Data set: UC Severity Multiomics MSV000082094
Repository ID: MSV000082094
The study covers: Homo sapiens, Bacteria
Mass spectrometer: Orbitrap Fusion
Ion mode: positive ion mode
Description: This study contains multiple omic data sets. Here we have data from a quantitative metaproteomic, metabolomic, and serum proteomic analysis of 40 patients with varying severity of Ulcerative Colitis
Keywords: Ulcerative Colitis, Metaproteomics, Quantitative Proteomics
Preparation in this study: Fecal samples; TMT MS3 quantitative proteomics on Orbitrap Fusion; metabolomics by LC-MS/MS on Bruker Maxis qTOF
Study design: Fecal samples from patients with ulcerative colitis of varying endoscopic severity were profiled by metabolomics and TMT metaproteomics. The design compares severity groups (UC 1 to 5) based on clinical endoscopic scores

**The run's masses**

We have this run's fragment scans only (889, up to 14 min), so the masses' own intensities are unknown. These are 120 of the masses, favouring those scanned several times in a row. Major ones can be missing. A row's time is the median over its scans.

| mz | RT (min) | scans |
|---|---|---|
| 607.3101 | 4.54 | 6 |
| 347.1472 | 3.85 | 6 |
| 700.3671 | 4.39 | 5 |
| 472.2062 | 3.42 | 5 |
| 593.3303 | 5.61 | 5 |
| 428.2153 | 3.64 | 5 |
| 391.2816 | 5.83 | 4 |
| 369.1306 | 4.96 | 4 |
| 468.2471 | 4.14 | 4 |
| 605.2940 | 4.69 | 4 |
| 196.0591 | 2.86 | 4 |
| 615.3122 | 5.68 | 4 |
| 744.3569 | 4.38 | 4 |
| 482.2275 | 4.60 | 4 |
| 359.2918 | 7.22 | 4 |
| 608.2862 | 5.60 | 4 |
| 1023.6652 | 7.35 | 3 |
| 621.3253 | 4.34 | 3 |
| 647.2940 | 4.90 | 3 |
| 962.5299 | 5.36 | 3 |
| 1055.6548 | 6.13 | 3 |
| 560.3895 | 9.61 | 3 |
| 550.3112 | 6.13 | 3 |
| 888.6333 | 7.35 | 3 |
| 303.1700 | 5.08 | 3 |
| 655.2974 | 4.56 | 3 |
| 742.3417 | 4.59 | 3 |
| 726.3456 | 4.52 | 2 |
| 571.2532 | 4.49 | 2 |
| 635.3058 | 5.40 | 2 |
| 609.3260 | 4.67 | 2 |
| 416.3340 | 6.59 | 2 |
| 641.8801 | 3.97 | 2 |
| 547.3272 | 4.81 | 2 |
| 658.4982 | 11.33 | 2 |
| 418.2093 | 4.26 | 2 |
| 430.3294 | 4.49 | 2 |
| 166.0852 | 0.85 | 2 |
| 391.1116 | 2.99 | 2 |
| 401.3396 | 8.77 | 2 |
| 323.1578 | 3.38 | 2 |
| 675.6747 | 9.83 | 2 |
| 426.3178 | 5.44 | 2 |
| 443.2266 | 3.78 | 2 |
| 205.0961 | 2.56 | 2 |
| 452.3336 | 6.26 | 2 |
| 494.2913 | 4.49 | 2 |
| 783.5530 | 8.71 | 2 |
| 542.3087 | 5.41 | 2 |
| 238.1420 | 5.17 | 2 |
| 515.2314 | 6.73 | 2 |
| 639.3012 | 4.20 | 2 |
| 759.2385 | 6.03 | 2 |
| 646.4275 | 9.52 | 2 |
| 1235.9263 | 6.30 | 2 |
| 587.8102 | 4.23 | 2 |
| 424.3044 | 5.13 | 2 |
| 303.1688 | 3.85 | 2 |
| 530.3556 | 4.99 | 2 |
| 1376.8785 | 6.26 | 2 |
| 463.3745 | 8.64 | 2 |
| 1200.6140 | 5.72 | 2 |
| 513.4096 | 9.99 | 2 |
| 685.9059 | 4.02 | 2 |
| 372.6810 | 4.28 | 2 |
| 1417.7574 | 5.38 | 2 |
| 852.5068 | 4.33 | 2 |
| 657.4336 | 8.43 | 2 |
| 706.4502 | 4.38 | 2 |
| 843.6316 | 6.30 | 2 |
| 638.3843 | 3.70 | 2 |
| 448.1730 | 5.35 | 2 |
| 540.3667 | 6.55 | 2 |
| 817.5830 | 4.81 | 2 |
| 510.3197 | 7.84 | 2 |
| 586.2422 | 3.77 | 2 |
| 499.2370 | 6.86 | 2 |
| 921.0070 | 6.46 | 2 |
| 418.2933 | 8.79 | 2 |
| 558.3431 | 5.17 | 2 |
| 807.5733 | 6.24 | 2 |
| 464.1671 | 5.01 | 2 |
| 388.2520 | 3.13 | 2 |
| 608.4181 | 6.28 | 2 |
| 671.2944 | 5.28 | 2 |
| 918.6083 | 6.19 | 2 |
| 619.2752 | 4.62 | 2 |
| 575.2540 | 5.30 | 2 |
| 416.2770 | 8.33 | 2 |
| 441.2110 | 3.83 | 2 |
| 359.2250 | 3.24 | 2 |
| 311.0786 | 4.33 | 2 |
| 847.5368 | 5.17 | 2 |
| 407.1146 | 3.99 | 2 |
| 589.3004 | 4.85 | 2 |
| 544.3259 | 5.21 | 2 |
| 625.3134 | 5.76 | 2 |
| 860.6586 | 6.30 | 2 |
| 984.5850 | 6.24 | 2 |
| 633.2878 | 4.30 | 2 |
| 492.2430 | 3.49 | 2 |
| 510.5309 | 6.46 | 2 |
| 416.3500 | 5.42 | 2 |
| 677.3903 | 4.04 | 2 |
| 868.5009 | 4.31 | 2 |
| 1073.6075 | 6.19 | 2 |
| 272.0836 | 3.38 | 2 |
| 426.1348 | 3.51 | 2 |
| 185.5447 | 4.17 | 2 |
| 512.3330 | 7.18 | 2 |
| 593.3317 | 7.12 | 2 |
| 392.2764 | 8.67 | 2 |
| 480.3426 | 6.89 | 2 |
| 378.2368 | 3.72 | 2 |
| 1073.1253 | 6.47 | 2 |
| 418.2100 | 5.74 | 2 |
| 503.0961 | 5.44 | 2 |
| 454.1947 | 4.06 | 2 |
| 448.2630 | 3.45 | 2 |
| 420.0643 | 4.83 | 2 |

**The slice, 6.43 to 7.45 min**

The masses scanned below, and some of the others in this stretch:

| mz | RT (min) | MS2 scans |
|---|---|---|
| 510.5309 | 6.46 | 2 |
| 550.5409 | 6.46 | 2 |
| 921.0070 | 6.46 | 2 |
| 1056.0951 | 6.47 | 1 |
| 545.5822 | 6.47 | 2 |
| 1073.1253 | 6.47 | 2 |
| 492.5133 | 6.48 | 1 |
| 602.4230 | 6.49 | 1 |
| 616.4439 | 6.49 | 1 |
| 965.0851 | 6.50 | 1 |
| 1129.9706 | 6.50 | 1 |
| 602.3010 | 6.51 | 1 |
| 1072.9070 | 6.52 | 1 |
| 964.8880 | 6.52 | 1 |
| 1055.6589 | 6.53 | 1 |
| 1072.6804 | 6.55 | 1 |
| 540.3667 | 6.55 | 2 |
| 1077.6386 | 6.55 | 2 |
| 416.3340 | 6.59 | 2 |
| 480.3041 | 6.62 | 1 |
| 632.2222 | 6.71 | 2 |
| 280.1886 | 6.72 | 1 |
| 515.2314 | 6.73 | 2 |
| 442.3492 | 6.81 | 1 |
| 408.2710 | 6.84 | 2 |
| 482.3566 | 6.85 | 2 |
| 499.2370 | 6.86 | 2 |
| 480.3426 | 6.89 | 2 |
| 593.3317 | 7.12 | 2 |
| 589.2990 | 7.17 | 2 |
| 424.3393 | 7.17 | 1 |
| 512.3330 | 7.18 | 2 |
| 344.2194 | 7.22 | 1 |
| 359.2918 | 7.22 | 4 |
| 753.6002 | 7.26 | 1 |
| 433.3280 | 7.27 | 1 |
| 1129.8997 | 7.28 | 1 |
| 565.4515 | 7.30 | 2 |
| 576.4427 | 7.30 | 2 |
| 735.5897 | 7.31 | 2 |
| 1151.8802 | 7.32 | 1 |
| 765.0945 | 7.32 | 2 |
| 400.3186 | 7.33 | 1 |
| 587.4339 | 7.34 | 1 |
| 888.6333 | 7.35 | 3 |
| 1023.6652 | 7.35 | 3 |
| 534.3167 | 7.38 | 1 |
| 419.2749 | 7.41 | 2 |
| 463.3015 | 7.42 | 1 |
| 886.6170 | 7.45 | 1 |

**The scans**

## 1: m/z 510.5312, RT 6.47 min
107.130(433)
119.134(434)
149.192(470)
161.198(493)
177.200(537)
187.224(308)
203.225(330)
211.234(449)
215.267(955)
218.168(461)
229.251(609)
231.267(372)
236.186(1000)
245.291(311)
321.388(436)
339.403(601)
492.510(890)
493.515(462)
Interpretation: Unknown.

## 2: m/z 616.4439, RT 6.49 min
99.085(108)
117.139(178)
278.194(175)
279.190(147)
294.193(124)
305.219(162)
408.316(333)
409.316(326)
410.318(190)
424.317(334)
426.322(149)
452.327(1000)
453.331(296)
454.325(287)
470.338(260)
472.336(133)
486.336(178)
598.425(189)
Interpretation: Low-mass fragments fit 117.139 C6H17N2+.

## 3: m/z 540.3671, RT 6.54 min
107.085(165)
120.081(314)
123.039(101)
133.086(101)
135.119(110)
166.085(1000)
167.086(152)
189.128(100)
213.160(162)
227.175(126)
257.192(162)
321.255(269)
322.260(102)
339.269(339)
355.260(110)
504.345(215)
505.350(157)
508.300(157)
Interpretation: C33H50NO5+; most likely C33H49NO5 as [M+H]+. No structure assigned. Confidence 0.91.
Structure candidates for C33H49NO5 [M+H]+, most likely first: Phe-DCA, CC(CCC(=O)NC(Cc1ccccc1)C(=O)O)C1CCC2C3CCC4CC(O)CCC4(C)C3CC(O)C12C 0.26 | Phenylalanine conjugated chenodeoxycholic acid, CC(CCC(=O)NC(Cc1ccccc1)C(=O)O)C1CCC2C3C(O)CC4CC(O)CCC4(C)C3CCC12C 0.24 | other 0.50
Assigned peaks: 504.345: C33H46NO3+ (loss of 2 H2O) | 355.260: C24H35O2+ | 339.269: C24H35O+ | 321.255: C24H33+ | 189.128: C13H17O+ | 166.085: C9H12NO2+ | 120.081: C8H10N+ | 107.085: C8H11+

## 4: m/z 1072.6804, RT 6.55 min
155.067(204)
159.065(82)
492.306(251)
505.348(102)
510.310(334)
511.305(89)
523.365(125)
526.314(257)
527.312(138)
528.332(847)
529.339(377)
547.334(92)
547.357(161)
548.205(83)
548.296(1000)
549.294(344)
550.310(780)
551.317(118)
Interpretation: Tentative composition C62H94N3O12+. This ion alone may not settle the call. Much of the strong signal is not assigned to this ion.

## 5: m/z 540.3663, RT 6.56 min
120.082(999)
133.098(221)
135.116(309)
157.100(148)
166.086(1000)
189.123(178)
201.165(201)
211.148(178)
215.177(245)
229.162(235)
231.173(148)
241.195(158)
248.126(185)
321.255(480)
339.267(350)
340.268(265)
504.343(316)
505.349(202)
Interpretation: Level 3: C33H49NO5 | [M+H]+ | Phe-DCA or isomer | CC(CCC(=O)NC(Cc1ccccc1)C(=O)O)C1CCC2C3CCC4CC(O)CCC4(C)C3CC(O)C12C The spectrum does not separate it from Phenylalanine conjugated chenodeoxycholic acid (CC(CCC(=O)NC(Cc1ccccc1)C(=O)O)C1CCC2C3C(O)CC4CC(O)CCC4(C)C3CCC12C).
Assigned peaks: 339.267: C24H35O+ | 321.255: C24H33+ | 248.126: C14H18NO3+ | 241.195: C18H25+ | 231.173: C16H23O+ | 215.177: C16H23+ | 211.148: C16H19+ | 166.086: C9H12NO2+ | 135.116: C10H15+ | 120.082: C8H10N+

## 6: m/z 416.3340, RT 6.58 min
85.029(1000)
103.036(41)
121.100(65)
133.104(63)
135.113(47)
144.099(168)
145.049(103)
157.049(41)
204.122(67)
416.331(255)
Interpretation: Tentative composition C23H46NO5+. Confidence 0.75.
Assigned peaks: 204.122: C9H18NO4+ | 157.049: C7H9O4+ | 145.049: C6H9O4+ | 121.100: C9H13+ | 85.029: C4H5O2+

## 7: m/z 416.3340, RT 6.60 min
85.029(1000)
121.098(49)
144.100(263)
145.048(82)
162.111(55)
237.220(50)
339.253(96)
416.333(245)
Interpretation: CAR 16:0;O, C23H45NO5, [M+H]+; acylcarnitine by its class-specific fragments. Only the carbons, unsaturation and extra oxygens of the chain are known.
Assigned peaks: 416.333: C23H46NO5+ (precursor) | 339.253: C20H35O4+ | 237.220: C16H29O+ | 162.111: C7H16NO3+ | 145.048: C6H9O4+ | 144.100: C7H14NO2+ | 85.029: C4H5O2+

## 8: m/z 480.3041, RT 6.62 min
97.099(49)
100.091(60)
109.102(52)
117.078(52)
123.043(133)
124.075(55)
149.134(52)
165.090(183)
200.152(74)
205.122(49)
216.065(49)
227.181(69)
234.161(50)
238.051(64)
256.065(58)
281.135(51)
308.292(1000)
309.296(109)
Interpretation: Tentative composition C23H47NO7P+. Confidence 0.70. Likely class: Glycerophospholipids.
Structure candidates for C23H46NO7P [M+H]+, most likely first: GP-NAE 18:1, CCCCCCCCC=CCCCCCCCC(=O)NCCOP(=O)(O)OCC(O)CO 0.58 | CCCCCCCCC=CCCCCCCCC(=O)C(CN)OP(=O)(O)OCC(O)CO 0.03 | other 0.39
Assigned peaks: 308.292: C20H38NO+ | 205.122: C13H17O2+ | 165.090: C10H13O2+ | 124.075: C7H10NO+ | 123.043: C7H7O2+ | 109.102: C8H13+

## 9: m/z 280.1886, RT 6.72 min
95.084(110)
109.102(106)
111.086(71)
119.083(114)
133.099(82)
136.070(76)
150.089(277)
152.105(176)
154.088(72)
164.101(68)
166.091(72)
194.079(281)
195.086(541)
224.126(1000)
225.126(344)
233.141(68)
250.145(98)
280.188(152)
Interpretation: C16H26NO3+; most likely C16H25NO3 as [M+H]+. No structure assigned. Confidence 0.91.
Assigned peaks: 280.188: C16H26NO3+ (precursor) | 250.145: C14H20NO3+ (loss of C2H6) | 224.126: C12H18NO3+ (loss of C4H8) | 194.079: C10H12NO3+ (loss of C6H14) | 152.105: C9H14NO+ | 150.089: C9H12NO+ | 109.102: C8H13+ | 95.084: C7H11+

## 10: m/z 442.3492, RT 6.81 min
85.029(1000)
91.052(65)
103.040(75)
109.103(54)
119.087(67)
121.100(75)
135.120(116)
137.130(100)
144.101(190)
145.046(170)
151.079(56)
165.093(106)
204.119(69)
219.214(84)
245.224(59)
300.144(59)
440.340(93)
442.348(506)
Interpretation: [M+H]+ of CAR 18:1;O, C25H47NO5 (rule-based lipid annotation). Only the carbons, unsaturation and extra oxygens of the chain are known.
Assigned peaks: 442.348: C25H48NO5+ (precursor) | 144.101: C7H14NO2+ | 121.100: C9H13+ | 103.040: C4H7O3+ | 85.029: C4H5O2+

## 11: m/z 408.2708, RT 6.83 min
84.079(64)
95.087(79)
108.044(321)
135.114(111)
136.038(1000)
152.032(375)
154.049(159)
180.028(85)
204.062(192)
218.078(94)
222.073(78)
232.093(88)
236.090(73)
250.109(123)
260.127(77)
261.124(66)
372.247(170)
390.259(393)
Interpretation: Tentative composition C23H38NO5+. This ion alone may not settle the call. Confidence 0.76.
Assigned peaks: 250.109: C13H16NO4+ | 236.090: C12H14NO4+ | 180.028: C8H6NO4+ | 154.049: C7H8NO3+ | 136.038: C7H6NO2+ | 108.044: C6H6NO+ | 84.079: C5H10N+

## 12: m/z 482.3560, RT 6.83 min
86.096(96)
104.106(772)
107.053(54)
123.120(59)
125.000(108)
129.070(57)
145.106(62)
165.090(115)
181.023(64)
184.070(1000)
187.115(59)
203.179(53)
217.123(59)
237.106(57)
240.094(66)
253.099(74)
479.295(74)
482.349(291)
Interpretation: Ion formula C24H53NO6P+; adduct and structure open. This scan alone may not settle the call.

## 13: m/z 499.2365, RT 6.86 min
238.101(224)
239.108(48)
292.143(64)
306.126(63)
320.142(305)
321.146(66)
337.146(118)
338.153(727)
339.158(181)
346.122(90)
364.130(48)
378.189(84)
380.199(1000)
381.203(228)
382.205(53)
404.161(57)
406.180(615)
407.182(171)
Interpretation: Likely CC(C)c1c(C(=O)Nc2ccccc2)c(-c2ccccc2)c(-c2ccc(F)cc2)n1CCCCC(=O)O (C31H31FN2O3, [M+H]+). Confidence 0.73. Likely class: Pyrroles.
Structure candidates for C31H31FN2O3 [M+H]+, most likely first: CC(C)c1c(C(=O)Nc2ccccc2)c(-c2ccccc2)c(-c2ccc(F)cc2)n1CCCCC(=O)O 0.73 | other 0.27
Assigned peaks: 378.189: C24H25FNO2+ | 346.122: C22H17FNO2+ | 238.101: C16H13FN+

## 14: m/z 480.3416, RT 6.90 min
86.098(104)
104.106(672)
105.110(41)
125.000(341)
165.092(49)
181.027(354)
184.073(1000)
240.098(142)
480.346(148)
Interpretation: Ion formula C24H51NO6P+; adduct and structure open. Confidence 1.00. Likely class: Glycerophospholipids.
Assigned peaks: 480.346: C24H51NO6P+ (precursor) | 240.098: C8H19NO5P+ | 184.073: C5H15NO4P+ | 165.092: C10H13O2+ | 125.000: C2H6O4P+ | 104.106: C5H14NO+

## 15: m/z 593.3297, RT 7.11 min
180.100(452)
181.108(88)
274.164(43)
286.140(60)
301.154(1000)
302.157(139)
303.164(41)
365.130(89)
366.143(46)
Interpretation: C33H45N4O6+; most likely C33H44N4O6 as [M+H]+. No structure assigned. Confidence 0.93. Likely class: Tetrapyrroles and derivatives.
Structure candidates for C33H44N4O6 [M+H]+, most likely first: Urobilinogen, CCC1=C(C)C(Cc2[nH]c(Cc3[nH]c(CC4NC(=O)C(C)=C4CC)c(C)c3CCC(=O)O)c(CCC(=O)O)c2C)NC1=O 0.45 | other 0.55
Assigned peaks: 366.143: C20H20N3O4+ | 303.164: C12H23N4O5+ | 301.154: C17H21N2O3+ | 286.140: C12H20N3O5+ | 274.164: C13H24NO5+

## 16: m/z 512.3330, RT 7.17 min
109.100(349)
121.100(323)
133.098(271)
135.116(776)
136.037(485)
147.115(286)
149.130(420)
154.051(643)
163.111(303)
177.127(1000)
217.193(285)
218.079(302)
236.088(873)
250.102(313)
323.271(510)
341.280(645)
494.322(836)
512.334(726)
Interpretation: C31H46NO5+; most likely C31H45NO5 as [M+H]+. No structure assigned. Confidence 0.96. Likely class: Steroids and steroid derivatives.
Structure candidates for C31H45NO5 [M+H]+, most likely first: CC(CCC(=O)Nc1ccc(O)c(C(=O)O)c1)C1CCC2C3CCC4CC(O)CCC4(C)C3CCC12C (in silico) 0.20 | CC(CCC(=O)Nc1ccc(O)c(C(=O)O)c1)C1CCC2C3C(O)CC4CCCCC4(C)C3CCC12C 0.05 | other 0.75
Assigned peaks: 512.334: C31H46NO5+ (precursor) | 494.322: C31H44NO4+ (loss of H2O) | 341.280: C24H37O+ | 323.271: C24H35+ | 218.079: C12H12NO3+ | 217.193: C16H25+ | 177.127: C12H17O+ | 163.111: C11H15O+ | 154.051: C7H8NO3+ | 135.116: C10H15+ | 121.100: C9H13+ | 109.100: C8H13+

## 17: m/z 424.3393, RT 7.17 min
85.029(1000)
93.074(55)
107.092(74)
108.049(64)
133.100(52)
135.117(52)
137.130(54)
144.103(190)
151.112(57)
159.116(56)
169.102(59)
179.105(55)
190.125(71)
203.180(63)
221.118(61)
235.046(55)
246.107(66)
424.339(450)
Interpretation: Ion formula C25H46NO4+; adduct and structure open. Confidence 0.92.
Assigned peaks: 424.339: C25H46NO4+ (precursor) | 221.118: C13H17O3+ | 203.180: C15H23+ | 179.105: C11H15O2+ | 169.102: C13H13+ | 159.116: C12H15+ | 151.112: C10H15O+ | 144.103: C7H14NO2+ | 135.117: C10H15+ | 133.100: C10H13+ | 85.029: C4H5O2+

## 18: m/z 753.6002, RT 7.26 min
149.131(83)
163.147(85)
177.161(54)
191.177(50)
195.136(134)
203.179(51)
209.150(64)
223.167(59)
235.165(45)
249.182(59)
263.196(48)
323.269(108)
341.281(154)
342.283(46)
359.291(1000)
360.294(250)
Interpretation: Ion formula C48H81O6+; adduct and structure open. Confidence 1.00. Likely class: Steroids and steroid derivatives.
Assigned peaks: 359.291: C24H39O2+ | 341.281: C24H37O+ | 249.182: C16H25O2+ | 223.167: C14H23O2+ | 203.179: C15H23+ | 195.136: C12H19O2+ | 191.177: C14H23+ | 163.147: C12H19+ | 149.131: C11H17+

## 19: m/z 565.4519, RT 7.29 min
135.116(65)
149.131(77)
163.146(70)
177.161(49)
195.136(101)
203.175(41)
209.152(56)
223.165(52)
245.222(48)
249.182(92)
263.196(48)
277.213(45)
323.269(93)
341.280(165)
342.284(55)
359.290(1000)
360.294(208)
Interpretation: Tentative formulas, best first: C33H61N2O5+, score 0.15.

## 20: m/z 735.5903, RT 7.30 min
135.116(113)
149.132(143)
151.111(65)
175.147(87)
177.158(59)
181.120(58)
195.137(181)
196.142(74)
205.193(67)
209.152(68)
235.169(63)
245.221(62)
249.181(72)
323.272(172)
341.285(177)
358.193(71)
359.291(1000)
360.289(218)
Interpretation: Tentatively CC(CCC(=O)OC1CCC2(C)C(CCC3C2CCC2(C)C(C(C)CCC(=O)O)CCC32)C1)C1CCC2C3CCC4CC(O)CCC4(C)C3CCC12C or a related isomer (C48H78O5, [M+H]+). Confidence 0.51. Likely class: Steroids and steroid derivatives.
Structure candidates for C48H78O5 [M+H]+, most likely first: CC(CCC(=O)OC1CCC2(C)C(CCC3C2CCC2(C)C(C(C)CCC(=O)O)CCC32)C1)C1CCC2C3CCC4CC(O)CCC4(C)C3CCC12C 0.20 | CC(CCC(=O)OC(=O)CCC(C)C1CCC2C3CCC4CC(O)CCC4(C)C3CCC12C)C1CCC2C3CCC4CC(O)CCC4(C)C3CCC12C 0.12 | other 0.68
Assigned peaks: 359.291: C24H39O2+ | 341.285: C24H37O+ | 323.272: C24H35+ | 235.169: C15H23O2+ | 209.152: C13H21O2+ | 205.193: C15H25+ | 195.137: C12H19O2+ | 181.120: C11H17O2+ | 175.147: C13H19+ | 151.111: C10H15O+ | 149.132: C11H17+ | 135.116: C10H15+

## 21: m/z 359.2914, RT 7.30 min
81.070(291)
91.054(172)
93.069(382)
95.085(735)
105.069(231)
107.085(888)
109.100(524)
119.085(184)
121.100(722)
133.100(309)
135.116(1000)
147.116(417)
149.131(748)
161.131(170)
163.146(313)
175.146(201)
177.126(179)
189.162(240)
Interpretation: Ion formula C24H39O2+; adduct and structure open. Possibly formed in the source. Confidence 1.00.
Assigned peaks: 189.162: C14H21+ | 177.126: C12H17O+ | 163.146: C12H19+ | 161.131: C12H17+ | 149.131: C11H17+ | 147.116: C11H15+ | 135.116: C10H15+ | 133.100: C10H13+ | 121.100: C9H13+ | 119.085: C9H11+ | 109.100: C8H13+ | 107.085: C8H11+ | 105.069: C8H9+ | 95.085: C7H11+ | 93.069: C7H9+ | 91.054: C7H7+ | 81.070: C6H9+

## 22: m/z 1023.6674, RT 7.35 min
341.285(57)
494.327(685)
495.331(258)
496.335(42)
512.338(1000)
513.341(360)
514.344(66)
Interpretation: Tentative composition C62H91N2O10+. Confidence 0.90. Likely class: Steroids and steroid derivatives.
Assigned peaks: 341.285: C24H37O+

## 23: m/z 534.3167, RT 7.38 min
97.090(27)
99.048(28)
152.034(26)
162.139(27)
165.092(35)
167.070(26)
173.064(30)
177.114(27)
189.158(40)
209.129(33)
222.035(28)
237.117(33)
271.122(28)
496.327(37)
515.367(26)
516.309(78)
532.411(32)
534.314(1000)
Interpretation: C31H45NNaO5+; most likely C31H45NO5 as [M+Na]+. No structure assigned. This ion alone may not settle the call. Confidence 0.90.
Assigned peaks: 534.314: C31H45NNaO5+ (precursor) | 516.309: C31H43NNaO4+ (loss of H2O) | 167.070: C9H11O3+ | 165.092: C10H13O2+ | 152.034: C7H6NO3+

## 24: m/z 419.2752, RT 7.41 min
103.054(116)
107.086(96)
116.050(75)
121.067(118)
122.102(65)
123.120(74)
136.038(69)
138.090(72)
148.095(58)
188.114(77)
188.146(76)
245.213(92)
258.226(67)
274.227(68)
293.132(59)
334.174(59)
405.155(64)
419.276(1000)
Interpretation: Tentative composition C25H39O5+. This ion alone may not settle the call.

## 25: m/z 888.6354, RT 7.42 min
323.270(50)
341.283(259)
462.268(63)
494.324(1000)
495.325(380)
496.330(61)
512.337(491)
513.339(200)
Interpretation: Tentative composition C54H88NaO8+. The selected precursor is its M+1 isotope peak. Confidence 0.72.

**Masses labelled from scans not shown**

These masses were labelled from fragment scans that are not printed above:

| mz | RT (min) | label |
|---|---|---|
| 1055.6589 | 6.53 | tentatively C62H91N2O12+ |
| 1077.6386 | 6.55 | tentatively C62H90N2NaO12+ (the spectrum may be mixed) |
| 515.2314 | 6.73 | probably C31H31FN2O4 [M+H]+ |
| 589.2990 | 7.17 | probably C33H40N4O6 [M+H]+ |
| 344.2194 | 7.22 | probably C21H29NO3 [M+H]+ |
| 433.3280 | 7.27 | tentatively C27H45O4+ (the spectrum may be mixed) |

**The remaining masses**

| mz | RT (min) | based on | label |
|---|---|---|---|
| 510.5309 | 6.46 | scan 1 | unassigned |
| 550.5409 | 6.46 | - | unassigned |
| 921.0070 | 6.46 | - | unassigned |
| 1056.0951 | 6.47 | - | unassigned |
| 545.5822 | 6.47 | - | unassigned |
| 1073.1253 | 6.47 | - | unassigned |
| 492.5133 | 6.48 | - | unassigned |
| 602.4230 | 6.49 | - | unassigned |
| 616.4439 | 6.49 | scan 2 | unassigned |
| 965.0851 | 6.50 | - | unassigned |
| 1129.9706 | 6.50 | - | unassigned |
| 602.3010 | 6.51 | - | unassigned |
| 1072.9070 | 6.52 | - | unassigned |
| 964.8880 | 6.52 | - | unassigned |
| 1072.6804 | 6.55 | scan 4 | tentatively C62H94N3O12+ (the spectrum may be mixed) |
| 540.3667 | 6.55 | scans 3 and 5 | tentatively Phe-DCA or an isomer, C33H49NO5 [M+H]+ |
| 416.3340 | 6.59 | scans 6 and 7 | CAR 16:0;O, C23H45NO5 [M+H]+ |
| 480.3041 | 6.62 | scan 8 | tentatively C23H47NO7P+ |
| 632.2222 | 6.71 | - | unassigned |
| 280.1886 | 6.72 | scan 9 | probably C16H25NO3 [M+H]+ |
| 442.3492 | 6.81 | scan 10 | CAR 18:1;O, C25H47NO5 [M+H]+ |
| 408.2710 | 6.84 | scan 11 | tentatively C23H38NO5+ |
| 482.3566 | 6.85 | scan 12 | probably C24H53NO6P+ |
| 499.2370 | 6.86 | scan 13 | likely CC(C)c1c(C(=O)Nc2ccccc2)c(-c2ccccc2)c(-c2ccc(F)cc2)n1CCCCC(=O)O, C31H31FN2O3 [M+H]+ |
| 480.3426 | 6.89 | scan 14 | C24H51NO6P+ |
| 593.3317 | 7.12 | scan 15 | probably C33H44N4O6 [M+H]+ |
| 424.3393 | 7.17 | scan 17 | C25H46NO4+ |
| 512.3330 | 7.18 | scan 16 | probably C31H45NO5 [M+H]+ |
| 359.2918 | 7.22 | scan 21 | C24H39O2+ |
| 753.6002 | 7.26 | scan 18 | C48H81O6+ |
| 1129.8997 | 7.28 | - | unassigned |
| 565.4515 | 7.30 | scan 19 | unassigned |
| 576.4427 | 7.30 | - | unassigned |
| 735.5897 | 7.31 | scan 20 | tentatively CC(CCC(=O)OC1CCC2(C)C(CCC3C2CCC2(C)C(C(C)CCC(=O)O)CCC32)C1)C1CCC2C3CCC4CC(O)CCC4(C)C3CCC12C or an isomer, C48H78O5 [M+H]+ |
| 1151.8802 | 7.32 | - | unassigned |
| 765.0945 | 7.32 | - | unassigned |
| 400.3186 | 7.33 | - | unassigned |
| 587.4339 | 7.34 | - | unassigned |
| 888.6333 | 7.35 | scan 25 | perhaps an isotope peak of C54H88NaO8+ |
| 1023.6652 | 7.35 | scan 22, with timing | probably [2M+H]+ of the molecule that gives 534.3167 (C31H45NO5) |
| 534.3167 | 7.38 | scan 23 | probably C31H45NO5 [M+Na]+ |
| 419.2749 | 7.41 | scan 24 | tentatively C25H39O5+ |
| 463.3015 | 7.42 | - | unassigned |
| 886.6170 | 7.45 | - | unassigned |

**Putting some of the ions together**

- At 7.38 min, 2 masses probably come from one molecule, C31H45NO5: 534.3167 [M+Na]+ and 1023.6652 [2M+H]+.